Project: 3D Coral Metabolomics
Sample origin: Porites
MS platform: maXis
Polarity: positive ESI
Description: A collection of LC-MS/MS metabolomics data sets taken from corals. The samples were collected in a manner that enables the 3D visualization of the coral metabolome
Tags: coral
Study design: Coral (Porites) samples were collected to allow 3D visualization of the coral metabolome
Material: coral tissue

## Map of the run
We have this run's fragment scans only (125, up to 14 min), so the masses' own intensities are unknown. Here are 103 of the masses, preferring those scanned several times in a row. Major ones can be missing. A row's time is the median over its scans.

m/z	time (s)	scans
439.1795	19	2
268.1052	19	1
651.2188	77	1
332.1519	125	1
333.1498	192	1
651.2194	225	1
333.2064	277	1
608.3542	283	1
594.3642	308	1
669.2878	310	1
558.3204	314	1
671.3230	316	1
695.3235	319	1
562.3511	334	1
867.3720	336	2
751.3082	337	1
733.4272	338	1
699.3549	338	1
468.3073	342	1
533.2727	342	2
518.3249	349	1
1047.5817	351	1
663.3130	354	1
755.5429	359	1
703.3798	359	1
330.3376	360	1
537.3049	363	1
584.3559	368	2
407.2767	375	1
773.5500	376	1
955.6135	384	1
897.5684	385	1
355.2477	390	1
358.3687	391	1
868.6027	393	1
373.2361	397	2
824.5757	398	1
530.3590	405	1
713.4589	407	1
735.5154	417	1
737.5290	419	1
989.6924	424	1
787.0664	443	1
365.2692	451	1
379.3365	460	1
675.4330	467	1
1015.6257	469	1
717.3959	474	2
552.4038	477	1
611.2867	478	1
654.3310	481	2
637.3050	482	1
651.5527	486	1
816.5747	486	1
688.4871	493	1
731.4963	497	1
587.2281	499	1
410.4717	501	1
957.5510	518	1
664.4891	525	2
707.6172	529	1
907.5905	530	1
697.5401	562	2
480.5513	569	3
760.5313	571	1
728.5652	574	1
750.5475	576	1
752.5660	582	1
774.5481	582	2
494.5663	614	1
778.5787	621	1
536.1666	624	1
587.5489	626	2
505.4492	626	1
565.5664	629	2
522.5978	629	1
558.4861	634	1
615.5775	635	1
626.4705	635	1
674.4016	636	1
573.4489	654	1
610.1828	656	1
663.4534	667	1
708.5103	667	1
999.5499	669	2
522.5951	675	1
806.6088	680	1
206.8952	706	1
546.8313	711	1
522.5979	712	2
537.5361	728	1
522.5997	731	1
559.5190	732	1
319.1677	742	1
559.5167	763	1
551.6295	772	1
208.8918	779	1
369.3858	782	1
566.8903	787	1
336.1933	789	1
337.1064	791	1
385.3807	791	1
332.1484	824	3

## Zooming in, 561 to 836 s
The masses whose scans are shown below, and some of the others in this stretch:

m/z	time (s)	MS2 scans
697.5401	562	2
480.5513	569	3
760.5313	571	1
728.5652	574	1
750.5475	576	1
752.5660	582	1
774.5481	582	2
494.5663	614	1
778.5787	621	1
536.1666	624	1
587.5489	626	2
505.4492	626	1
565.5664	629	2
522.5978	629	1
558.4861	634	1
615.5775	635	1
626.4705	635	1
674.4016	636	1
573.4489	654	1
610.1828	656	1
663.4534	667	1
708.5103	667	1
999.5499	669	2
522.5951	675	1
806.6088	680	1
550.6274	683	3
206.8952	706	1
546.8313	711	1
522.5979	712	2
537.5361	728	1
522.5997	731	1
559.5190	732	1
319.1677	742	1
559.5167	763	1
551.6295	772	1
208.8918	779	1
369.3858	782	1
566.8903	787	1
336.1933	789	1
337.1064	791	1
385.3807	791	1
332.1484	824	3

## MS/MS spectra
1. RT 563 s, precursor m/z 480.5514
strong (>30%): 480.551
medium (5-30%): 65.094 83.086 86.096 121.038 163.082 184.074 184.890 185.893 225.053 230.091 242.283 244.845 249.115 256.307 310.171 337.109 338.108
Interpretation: Fragments with one fitting formula: 86.096 C5H12N+, 83.086 C6H11+.

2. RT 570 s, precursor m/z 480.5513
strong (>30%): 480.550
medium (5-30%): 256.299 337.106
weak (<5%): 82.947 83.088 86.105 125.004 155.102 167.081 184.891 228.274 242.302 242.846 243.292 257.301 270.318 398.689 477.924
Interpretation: Tentative composition C33H70N+.

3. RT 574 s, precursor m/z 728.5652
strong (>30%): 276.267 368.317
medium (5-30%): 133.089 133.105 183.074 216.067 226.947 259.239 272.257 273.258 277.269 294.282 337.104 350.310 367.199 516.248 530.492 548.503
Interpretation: Probably HexCer 35:2;O3, C41H77NO9, as [M+H]+.
Assigned peaks: 216.067: C12H10NO3+; 272.257: C16H34NO2+; 273.258: C20H33+; 276.267: C19H34N+; 368.317: C22H42NO3+; 530.492: C35H64NO2+; 548.503: C35H66NO3+

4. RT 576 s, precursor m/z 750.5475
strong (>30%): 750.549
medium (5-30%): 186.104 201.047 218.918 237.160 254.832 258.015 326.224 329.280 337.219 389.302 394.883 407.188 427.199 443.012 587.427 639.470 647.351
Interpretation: Comes out with scan 3, and together they fit one molecule, C41H77NO9, as [M+H]+ there and [M+Na]+ here. That would make the ion C41H77NNaO9+.

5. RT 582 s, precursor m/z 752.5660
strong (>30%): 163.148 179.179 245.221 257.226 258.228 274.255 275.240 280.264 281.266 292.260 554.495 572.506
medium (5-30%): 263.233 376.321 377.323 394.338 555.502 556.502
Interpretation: Tentative composition C43H78NO9+.
Assigned peaks: 163.148: C12H19+; 179.179: C13H23+; 257.226: C19H29+; 274.255: C19H32N+; 280.264: C18H34NO+; 376.321: C24H42NO2+; 554.495: C37H64NO2+; 572.506: C37H66NO3+

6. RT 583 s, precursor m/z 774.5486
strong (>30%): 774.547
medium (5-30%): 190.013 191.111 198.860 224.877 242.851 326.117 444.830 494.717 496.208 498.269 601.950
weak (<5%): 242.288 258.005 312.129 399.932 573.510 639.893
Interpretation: Tentative composition C43H77NNaO9+. Another ion of the same compound would help confirm this.

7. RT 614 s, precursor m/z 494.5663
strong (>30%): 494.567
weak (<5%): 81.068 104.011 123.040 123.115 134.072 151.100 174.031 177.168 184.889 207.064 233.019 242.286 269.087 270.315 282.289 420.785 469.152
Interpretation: Tentative composition C34H72N+.

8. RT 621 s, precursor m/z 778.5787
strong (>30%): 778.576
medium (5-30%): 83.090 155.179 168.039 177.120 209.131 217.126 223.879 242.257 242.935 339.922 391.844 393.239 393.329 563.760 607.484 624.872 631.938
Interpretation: Tentative composition C43H81NNaO9+. Another ion of the same compound would help confirm this.

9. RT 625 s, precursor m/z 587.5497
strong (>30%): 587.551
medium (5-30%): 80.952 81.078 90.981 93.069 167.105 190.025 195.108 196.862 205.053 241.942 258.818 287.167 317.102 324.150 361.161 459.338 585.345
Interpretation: Tentative composition C36H72N2NaO2+. Another ion of the same compound would help confirm this.

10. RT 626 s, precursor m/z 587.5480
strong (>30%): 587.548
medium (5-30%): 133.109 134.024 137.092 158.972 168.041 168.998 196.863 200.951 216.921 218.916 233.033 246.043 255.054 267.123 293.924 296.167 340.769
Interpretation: Ion formula C36H72N2NaO2+; adduct and structure open. Another ion of the same compound would help confirm this.

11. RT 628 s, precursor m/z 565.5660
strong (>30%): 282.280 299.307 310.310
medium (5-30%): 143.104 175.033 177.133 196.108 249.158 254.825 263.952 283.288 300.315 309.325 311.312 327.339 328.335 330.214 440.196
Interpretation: Tentative composition C36H73N2O2+.
Possible structures for C36H72N2O2 [M+H]+ (probability): N-[2-(hexadecanoylamino)ethyl]octadecanamide, CCCCCCCCCCCCCCCCCC(=O)NCCNC(=O)CCCCCCCCCCCCCCC (29%); N-[4-(hexadecanoylamino)butyl]hexadecanamide, CCCCCCCCCCCCCCCC(=O)NCCCCNC(=O)CCCCCCCCCCCCCCC (6%); other (65%)
Assigned peaks: 282.280: C18H36NO+; 299.307: C18H39N2O+; 309.325: C20H41N2+; 310.310: C20H40NO+; 327.339: C20H43N2O+

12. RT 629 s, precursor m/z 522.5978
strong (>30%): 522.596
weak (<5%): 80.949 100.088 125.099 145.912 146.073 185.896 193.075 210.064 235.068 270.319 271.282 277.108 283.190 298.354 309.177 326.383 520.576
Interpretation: Tentative composition C36H76N+.

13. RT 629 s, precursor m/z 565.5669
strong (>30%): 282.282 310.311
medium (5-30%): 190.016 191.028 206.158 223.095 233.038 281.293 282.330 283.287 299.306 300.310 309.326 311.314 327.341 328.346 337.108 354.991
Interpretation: Tentative composition C36H73N2O2+.
Possible structures for C36H72N2O2 [M+H]+ (probability): N-[2-(hexadecanoylamino)ethyl]octadecanamide, CCCCCCCCCCCCCCCCCC(=O)NCCNC(=O)CCCCCCCCCCCCCCC (20%); N-[4-(hexadecanoylamino)butyl]hexadecanamide, CCCCCCCCCCCCCCCC(=O)NCCCCNC(=O)CCCCCCCCCCCCCCC (7%); other (73%)
Assigned peaks: 281.293: C18H37N2+; 299.306: C18H39N2O+; 309.326: C20H41N2+; 310.311: C20H40NO+

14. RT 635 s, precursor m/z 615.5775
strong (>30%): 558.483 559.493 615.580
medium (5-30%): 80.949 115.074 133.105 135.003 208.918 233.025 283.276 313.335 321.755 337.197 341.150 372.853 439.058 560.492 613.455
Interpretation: Tentative composition C38H76N2NaO2+. Another ion of the same compound would help confirm this. Some main peaks are unassigned, so the spectrum may be mixed.

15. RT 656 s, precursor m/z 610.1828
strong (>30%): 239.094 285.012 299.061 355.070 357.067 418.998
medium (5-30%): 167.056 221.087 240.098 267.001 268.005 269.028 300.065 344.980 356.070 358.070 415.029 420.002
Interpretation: Reads as siloxane background ion. This scan alone may not settle the call.

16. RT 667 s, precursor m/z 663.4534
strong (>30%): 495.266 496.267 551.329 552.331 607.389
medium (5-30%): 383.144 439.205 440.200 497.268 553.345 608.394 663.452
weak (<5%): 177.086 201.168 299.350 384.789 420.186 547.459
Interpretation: [M+H]+ of C42H63O4P, probably Tris(2,4-di-tert-butylphenyl)phosphate, CC(C)(C)c1ccc(OP(=O)(Oc2ccc(C(C)(C)C)cc2C(C)(C)C)Oc2ccc(C(C)(C)C)cc2C(C)(C)C)c(C(C)(C)C)c1. Likely class: Organic phosphoric acids and derivatives.
Possible structures for C42H63O4P [M+H]+ (probability): Tris(2,4-di-tert-butylphenyl)phosphate, CC(C)(C)c1ccc(OP(=O)(Oc2ccc(C(C)(C)C)cc2C(C)(C)C)Oc2ccc(C(C)(C)C)cc2C(C)(C)C)c(C(C)(C)C)c1 (81%); other (19%)
Assigned peaks: 439.205: C26H32O4P+; 495.266: C30H40O4P+; 551.329: C34H48O4P+; 553.345: C34H50O4P+; 607.389: C38H56O4P+ loss of C4H8; 663.452: C42H64O4P+ precursor

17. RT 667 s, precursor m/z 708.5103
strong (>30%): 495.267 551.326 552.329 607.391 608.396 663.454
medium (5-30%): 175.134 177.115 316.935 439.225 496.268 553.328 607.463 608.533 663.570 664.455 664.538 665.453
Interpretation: Candidate ion formulas, none certain: C46H66N3O3+ 0.10. Mass differences fit C2H7N to 663.454.

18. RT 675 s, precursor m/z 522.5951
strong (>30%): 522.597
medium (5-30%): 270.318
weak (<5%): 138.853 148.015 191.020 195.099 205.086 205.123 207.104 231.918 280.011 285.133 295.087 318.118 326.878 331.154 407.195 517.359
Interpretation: Tentative composition C36H76N+.

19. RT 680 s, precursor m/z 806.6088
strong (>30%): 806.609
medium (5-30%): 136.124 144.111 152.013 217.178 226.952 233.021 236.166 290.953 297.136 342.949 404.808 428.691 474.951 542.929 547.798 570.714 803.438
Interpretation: Tentative composition C45H85NNaO9+. Another ion of the same compound would help confirm this.

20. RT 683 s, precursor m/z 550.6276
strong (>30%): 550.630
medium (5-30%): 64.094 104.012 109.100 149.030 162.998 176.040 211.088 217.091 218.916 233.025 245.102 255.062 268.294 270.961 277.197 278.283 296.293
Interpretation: Tentative composition C38H80N+. Some main peaks are unassigned, so the spectrum may be mixed.

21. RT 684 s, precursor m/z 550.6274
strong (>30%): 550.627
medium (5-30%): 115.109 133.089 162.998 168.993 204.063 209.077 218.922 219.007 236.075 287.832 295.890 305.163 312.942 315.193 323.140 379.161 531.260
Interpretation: Tentative composition C38H80N+. This scan alone may not settle the call.

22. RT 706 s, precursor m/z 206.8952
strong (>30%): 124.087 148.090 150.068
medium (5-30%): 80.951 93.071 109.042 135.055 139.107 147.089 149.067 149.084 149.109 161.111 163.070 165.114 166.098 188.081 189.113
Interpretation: Tentative composition C5HBrKN2+. Some main peaks are unassigned, so the spectrum may be mixed.

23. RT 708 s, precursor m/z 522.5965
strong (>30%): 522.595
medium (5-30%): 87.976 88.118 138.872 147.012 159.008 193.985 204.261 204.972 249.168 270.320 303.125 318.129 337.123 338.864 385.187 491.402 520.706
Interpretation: Tentative composition C36H76N+.

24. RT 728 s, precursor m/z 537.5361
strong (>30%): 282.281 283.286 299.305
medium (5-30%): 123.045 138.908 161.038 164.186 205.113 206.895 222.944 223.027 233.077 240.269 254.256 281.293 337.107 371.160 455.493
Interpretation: Tentative composition C34H69N2O2+.
Possible structures for C34H68N2O2 [M+H]+ (probability): N-[2-(hexadecanoylamino)ethyl]hexadecanamide, CCCCCCCCCCCCCCCC(=O)NCCNC(=O)CCCCCCCCCCCCCCC (29%); other (71%)
Assigned peaks: 123.045: C7H7O2+; 240.269: C16H34N+; 282.281: C18H36NO+; 299.305: C18H39N2O+; 455.493: C29H63N2O+ loss of C5H6O

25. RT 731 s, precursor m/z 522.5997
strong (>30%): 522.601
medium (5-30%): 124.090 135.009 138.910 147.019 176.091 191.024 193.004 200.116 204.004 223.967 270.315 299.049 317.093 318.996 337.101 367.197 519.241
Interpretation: Tentative composition C36H76N+. This scan alone may not settle the call. Some main peaks are unassigned, so the spectrum may be mixed.

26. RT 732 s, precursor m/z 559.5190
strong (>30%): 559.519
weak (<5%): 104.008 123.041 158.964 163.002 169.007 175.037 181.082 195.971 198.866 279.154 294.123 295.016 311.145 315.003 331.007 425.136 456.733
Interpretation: Ion formula C34H68N2NaO2+; adduct and structure open. Another ion of the same compound would help confirm this.

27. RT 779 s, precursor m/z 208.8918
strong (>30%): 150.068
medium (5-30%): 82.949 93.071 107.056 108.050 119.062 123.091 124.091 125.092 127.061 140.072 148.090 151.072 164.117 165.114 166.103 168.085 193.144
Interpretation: Unknown.

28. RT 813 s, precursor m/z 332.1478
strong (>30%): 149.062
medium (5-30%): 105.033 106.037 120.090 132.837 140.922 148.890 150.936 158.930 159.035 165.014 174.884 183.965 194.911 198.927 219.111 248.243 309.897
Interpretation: Tentative composition C18H22NO5+. This scan alone may not settle the call. Some main peaks are unassigned, so the spectrum may be mixed.

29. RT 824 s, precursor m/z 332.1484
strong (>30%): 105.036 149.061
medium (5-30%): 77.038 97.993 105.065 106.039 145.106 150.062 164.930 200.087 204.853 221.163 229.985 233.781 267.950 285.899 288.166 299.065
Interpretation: Tentative composition C18H22NO5+. Some main peaks are unassigned, so the spectrum may be mixed.

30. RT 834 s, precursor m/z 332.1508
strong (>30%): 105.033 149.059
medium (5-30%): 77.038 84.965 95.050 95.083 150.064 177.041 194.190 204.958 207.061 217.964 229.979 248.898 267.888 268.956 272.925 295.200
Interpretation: Tentative composition C18H22NO5+.
Assigned peaks: 77.038: C6H5+; 95.050: C6H7O+; 105.033: C7H5O+; 149.059: C9H9O2+

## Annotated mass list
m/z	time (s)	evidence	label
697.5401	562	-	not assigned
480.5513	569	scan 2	tentatively C33H70N+
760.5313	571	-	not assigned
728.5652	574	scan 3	likely HexCer 35:2;O3, C41H77NO9 [M+H]+
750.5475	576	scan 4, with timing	probably [M+Na]+ of the molecule that gives 728.5652 (likely HexCer 35:2;O3)
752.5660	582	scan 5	tentatively C43H78NO9+
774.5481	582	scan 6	tentatively C43H77NNaO9+
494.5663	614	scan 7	tentatively C34H72N+
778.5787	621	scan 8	tentatively C43H81NNaO9+
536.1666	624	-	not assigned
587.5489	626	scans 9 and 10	tentatively C36H72N2NaO2+
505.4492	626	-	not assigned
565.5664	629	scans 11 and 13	tentatively C36H73N2O2+
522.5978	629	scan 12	tentatively C36H76N+
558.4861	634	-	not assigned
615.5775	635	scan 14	tentatively C38H76N2NaO2+ (the spectrum may be mixed)
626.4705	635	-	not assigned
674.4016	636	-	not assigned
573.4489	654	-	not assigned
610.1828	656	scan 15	probably a siloxane background ion
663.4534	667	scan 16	likely Tris(2,4-di-tert-butylphenyl)phosphate, C42H63O4P [M+H]+, usually a lab contaminant
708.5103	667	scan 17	not assigned
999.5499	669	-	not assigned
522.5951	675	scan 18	tentatively C36H76N+
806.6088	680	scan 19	tentatively C45H85NNaO9+
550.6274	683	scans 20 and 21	tentatively C38H80N+ (the spectrum may be mixed)
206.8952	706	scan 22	tentatively C5HBrKN2+ (the spectrum may be mixed)
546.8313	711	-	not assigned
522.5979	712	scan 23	tentatively C36H76N+
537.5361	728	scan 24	tentatively C34H69N2O2+
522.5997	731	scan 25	tentatively C36H76N+ (the spectrum may be mixed)
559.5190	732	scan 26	probably C34H68N2NaO2+
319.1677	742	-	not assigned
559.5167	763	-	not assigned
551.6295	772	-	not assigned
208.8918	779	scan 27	not assigned
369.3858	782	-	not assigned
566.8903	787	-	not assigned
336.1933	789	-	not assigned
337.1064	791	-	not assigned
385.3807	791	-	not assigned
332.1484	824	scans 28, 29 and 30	tentatively C18H22NO5+ (the spectrum may be mixed)

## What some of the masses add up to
- At 574 s, 2 masses probably come from one molecule, likely HexCer 35:2;O3 (C41H77NO9): 728.5652 [M+H]+ and 750.5475 [M+Na]+.